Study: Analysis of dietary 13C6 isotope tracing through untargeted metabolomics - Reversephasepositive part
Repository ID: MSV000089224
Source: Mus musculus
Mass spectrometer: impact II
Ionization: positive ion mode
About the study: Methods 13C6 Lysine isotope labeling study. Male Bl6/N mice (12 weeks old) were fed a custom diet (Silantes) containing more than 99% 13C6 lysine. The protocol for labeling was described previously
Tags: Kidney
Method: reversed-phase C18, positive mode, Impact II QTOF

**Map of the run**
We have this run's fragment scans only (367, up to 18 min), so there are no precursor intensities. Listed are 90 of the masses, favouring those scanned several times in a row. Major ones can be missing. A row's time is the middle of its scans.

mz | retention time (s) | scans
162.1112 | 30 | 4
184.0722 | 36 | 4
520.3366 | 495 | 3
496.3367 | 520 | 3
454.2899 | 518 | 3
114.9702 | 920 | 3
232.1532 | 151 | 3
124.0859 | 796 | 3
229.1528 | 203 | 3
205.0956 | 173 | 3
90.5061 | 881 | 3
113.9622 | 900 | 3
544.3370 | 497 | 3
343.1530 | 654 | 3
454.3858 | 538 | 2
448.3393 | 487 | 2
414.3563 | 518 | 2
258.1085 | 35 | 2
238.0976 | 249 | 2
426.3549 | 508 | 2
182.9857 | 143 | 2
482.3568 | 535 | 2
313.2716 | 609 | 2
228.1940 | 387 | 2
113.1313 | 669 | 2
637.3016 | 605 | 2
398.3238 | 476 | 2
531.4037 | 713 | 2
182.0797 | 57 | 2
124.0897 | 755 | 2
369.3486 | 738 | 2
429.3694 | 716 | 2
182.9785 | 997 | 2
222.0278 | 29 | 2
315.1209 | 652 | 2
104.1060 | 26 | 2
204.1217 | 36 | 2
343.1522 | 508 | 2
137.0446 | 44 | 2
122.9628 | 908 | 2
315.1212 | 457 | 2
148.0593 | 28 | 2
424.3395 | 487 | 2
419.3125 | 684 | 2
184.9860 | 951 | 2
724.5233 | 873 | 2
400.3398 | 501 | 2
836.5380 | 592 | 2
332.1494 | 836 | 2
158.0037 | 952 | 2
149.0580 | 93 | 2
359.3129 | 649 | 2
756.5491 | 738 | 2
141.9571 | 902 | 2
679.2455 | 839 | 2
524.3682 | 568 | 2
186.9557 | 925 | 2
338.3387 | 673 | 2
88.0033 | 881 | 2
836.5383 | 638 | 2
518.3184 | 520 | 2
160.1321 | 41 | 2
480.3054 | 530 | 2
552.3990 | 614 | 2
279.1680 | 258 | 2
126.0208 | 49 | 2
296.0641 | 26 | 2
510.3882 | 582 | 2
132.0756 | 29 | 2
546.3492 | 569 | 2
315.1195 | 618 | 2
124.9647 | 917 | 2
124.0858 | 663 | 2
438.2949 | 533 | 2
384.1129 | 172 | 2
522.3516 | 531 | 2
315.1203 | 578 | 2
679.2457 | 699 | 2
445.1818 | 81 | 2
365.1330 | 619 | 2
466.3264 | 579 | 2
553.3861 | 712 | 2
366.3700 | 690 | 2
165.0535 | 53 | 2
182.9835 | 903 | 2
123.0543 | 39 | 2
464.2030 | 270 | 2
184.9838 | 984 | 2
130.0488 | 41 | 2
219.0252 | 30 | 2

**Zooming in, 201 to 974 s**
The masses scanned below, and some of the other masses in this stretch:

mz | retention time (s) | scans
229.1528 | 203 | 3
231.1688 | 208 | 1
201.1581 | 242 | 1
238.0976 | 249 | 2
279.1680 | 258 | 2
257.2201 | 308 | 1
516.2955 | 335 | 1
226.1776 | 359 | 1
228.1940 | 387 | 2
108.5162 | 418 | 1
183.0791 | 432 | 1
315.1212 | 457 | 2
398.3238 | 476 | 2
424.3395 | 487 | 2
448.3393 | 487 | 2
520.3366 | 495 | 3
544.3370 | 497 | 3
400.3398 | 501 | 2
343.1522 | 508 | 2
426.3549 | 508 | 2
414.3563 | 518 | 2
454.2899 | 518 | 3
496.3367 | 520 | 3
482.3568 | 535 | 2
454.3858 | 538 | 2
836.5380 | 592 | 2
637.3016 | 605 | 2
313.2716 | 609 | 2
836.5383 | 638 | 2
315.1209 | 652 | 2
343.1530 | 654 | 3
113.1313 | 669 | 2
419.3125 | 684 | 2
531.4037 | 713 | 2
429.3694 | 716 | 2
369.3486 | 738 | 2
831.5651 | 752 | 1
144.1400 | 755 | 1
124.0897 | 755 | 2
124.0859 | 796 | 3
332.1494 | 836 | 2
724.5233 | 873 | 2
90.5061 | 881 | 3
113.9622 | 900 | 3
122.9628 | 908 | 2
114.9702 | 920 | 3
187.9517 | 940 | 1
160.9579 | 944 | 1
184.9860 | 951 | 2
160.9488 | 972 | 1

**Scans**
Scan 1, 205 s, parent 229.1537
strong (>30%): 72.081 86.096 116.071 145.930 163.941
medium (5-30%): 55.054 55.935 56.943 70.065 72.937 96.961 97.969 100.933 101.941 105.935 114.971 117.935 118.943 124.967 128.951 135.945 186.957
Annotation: C11H21N2O3+; most likely C11H20N2O3 as [M+H]+. No structure assigned. Much of the strong signal is not assigned to this ion.

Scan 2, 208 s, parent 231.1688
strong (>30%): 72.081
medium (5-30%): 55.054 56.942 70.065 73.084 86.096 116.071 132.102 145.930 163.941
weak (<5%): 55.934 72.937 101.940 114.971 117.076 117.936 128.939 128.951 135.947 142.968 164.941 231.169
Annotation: C11H23N2O3+; most likely C11H22N2O3 as [M+H]+. No structure assigned. (p = 0.86). Class: Carboxylic acids and derivatives. A better scan would help confirm this.
Structure candidates for C11H22N2O3 [M+H]+, most likely first:
0.36 Valylleucine, CC(C)CC(NC(=O)C(N)C(C)C)C(=O)O
0.64 other

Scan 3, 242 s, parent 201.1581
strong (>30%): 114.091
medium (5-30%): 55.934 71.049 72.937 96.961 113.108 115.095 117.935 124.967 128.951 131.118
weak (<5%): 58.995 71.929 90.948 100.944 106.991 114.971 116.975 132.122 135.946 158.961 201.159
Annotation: Ion formula probably C10H21N2O2+. (p = 0.70).
Structure candidates for C10H20N2O2 [M+H]+, most likely first:
0.11 N-[2-(butanoylamino)ethyl]butanamide, CCCC(=O)NCCNC(=O)CCC
0.89 other

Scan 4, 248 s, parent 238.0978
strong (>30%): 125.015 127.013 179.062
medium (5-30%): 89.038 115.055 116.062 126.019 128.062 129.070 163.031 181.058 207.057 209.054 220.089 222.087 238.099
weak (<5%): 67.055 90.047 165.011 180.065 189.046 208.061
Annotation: Likely Ketamine, CNC1(c2ccccc2Cl)CCCCC1=O or a close isomer (C13H16ClNO, [M+H]+). (p = 0.87). Class: Benzene and substituted derivatives.
Structure candidates for C13H16ClNO [M+H]+, most likely first:
0.41 Ketamine, CNC1(c2ccccc2Cl)CCCCC1=O
0.16 1-(2-chlorophenyl)-2-methyliminocyclohexan-1-ol, CN=C1CCCCC1(O)c1ccccc1Cl
0.04 2-(2-chlorophenyl)-3-(methylamino)cyclohexan-1-one, CNC1CCCC(=O)C1c1ccccc1Cl
0.39 other

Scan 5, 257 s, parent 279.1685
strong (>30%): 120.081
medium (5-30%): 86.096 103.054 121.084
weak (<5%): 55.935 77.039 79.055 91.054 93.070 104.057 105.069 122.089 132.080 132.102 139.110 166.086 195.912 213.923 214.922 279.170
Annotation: Fragment formulas: 120.081 C8H10N+, 103.054 C8H7+. Tentatively 2-[[(2S)-2-amino-3-phenylpropanoyl]amino]hexanoic acid, CCCCC(NC(=O)C(N)Cc1ccccc1)C(=O)O or a related isomer (C15H22N2O3, [M+H]+). (p = 0.52) Class: Carboxylic acids and derivatives.

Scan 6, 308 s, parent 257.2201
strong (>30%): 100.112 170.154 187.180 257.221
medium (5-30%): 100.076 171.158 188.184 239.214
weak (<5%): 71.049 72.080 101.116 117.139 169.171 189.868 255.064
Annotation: Fragments: 187.180 C10H23N2O+, 100.112 C6H14N+. C14H29N2O2+; most likely C14H28N2O2 as [M+H]+. No structure assigned. (p = 0.98)

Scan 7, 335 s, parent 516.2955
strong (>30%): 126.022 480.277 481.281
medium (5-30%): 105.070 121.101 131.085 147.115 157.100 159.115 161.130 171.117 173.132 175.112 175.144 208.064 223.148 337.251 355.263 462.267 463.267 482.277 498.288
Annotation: Fragments: 480.277 C26H42NO5S+, 462.267 C26H40NO4S+, 355.263 C24H35O2+, 173.132 C13H17+, 126.022 C2H8NO3S+, 105.070 C8H9+. Tentatively taurohyocholic acid, CC(CCC(=O)NCCS(=O)(=O)O)C1CCC2C3C(O)C(O)C4CC(O)CCC4(C)C3CCC12C (C26H45NO7S, [M+H]+). (p = 0.54). Class: Steroids and steroid derivatives.
Structure candidates for C26H45NO7S [M+H]+, most likely first:
0.54 taurohyocholic acid, CC(CCC(=O)NCCS(=O)(=O)O)C1CCC2C3C(O)C(O)C4CC(O)CCC4(C)C3CCC12C
0.07 CC(CCC(=O)NCCS(=O)(=O)O)C1CCC2C3CC(O)C4CC(O)CCC4(C)C3CC(O)C12C
0.05 CC(CCC(=O)NCCS(=O)(=O)O)C1CCC2C3(O)CCC4CC(O)CCC4(C)C3CC(O)C12C
0.34 other

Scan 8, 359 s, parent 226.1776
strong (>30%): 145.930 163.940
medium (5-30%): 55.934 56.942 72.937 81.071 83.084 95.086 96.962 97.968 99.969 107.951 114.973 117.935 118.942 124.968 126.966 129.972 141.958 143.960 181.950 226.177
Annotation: Reads as inorganic or metal-containing ion. (p = 0.80)

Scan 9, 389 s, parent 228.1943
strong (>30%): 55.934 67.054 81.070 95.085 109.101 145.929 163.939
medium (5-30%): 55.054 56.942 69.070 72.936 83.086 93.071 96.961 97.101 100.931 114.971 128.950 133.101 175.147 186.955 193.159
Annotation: The ion is C13H26NO2+. (p = 0.98)

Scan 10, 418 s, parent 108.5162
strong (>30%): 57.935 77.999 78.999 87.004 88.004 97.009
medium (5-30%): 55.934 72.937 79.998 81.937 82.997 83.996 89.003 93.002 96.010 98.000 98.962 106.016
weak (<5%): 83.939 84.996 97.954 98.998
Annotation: Reads as inorganic or metal-containing ion. A better scan would help confirm this. (p = 0.64)

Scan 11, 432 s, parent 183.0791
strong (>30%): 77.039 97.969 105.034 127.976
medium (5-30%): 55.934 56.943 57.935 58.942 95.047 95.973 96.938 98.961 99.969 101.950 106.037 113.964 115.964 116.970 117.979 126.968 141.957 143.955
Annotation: Likely Benzophenone, O=C(c1ccccc1)c1ccccc1 (C13H10O, [M+H]+). Much of the strong signal is not assigned to this ion.

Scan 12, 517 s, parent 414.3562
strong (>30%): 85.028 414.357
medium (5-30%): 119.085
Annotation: Peaks explained: 119.085 C9H11+, 85.028 C4H5O2+. Ion formula probably C24H48NO4+. (p = 0.72)

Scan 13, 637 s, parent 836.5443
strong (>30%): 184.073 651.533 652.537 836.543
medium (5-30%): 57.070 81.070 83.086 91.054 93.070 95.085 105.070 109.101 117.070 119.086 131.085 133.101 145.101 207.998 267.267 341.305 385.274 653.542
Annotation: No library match. Formula: undetermined. Fragments with one fitting formula: 145.101 C11H13+, 131.085 C10H11+, 109.101 C8H13+, 95.085 C7H11+, 91.054 C7H7+.

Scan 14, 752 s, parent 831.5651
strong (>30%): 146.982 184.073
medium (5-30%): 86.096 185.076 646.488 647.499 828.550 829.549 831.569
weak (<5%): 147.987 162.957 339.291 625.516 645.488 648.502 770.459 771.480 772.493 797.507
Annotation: The ion is C46H82NNaO8P+. (p = 0.91) Class: Glycerophospholipids. What was isolated is the M+1 isotope of that ion.

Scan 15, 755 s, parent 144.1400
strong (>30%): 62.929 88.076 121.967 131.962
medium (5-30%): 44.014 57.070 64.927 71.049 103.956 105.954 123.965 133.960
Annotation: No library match. Formula: undetermined. Fragments with one fitting formula: 88.076 C4H10NO+, 57.070 C4H9+.

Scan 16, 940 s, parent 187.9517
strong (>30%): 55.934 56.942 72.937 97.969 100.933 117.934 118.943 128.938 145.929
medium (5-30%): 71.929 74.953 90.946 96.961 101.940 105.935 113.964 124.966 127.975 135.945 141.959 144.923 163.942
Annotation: Reads as inorganic or metal-containing ion. (p = 0.80)

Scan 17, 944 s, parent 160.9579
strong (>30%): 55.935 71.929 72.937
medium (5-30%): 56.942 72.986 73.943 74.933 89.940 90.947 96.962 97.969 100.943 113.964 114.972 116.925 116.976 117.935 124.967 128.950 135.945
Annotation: Reads as inorganic or metal-containing ion. (p = 0.80)

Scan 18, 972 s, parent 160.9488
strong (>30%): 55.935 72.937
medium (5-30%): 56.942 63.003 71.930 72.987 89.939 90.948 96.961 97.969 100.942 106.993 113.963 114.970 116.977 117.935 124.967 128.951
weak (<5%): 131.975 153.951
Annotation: Reads as inorganic or metal-containing ion. (p = 0.65)

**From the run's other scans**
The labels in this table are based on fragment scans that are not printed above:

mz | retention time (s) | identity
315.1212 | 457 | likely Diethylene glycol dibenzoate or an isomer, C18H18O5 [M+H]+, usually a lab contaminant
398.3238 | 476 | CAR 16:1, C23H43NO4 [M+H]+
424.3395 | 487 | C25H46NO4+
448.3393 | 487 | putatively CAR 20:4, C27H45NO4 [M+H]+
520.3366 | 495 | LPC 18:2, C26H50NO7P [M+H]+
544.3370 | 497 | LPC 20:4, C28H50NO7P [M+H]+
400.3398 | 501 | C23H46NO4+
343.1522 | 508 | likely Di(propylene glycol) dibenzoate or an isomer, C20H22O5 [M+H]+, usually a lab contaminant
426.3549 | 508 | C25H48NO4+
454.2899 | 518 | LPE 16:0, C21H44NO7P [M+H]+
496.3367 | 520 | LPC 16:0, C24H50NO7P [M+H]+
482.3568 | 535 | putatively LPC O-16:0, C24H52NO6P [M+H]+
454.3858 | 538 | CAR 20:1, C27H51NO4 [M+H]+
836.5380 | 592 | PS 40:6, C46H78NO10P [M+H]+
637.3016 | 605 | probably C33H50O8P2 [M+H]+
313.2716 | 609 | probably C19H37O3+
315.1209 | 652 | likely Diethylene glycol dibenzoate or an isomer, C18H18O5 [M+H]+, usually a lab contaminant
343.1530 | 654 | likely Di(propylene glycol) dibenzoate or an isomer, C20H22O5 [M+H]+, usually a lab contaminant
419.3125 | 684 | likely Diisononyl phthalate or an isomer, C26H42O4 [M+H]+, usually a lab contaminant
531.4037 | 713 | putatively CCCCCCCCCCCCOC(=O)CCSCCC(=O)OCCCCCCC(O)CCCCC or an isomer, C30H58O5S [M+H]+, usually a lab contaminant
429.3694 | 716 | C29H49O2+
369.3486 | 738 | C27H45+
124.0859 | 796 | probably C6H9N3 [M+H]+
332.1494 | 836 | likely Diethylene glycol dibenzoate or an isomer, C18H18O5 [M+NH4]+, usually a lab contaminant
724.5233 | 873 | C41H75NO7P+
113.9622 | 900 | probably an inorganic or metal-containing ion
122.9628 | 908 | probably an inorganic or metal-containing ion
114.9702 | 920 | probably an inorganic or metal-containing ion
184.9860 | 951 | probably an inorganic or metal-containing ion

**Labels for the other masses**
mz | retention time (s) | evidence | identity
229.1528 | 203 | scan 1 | probably C11H20N2O3 [M+H]+ (the spectrum may be mixed)
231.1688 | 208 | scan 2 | probably C11H22N2O3 [M+H]+
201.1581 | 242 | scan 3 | tentatively C10H21N2O2+
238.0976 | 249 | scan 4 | likely Ketamine or an isomer, C13H16ClNO [M+H]+
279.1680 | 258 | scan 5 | tentatively 2-[[(2S)-2-amino-3-phenylpropanoyl]amino]hexanoic acid or an isomer, C15H22N2O3 [M+H]+
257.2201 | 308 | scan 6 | probably C14H28N2O2 [M+H]+
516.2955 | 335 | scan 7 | tentatively taurohyocholic acid, C26H45NO7S [M+H]+
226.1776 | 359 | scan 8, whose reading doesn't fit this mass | not assigned
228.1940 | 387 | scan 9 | C13H26NO2+
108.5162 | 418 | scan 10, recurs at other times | probably an inorganic or metal-containing ion (perhaps background, or a peak's tail)
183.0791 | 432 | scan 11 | likely Benzophenone, C13H10O [M+H]+ (the spectrum may be mixed), usually a lab contaminant
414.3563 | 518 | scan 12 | tentatively C24H48NO4+
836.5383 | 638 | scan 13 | not assigned
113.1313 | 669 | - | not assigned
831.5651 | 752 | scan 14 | perhaps an isotope peak of C46H82NNaO8P+
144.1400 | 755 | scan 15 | not assigned
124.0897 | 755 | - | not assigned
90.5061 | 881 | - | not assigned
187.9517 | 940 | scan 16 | probably an inorganic or metal-containing ion
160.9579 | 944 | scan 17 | probably an inorganic or metal-containing ion
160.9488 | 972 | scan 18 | probably an inorganic or metal-containing ion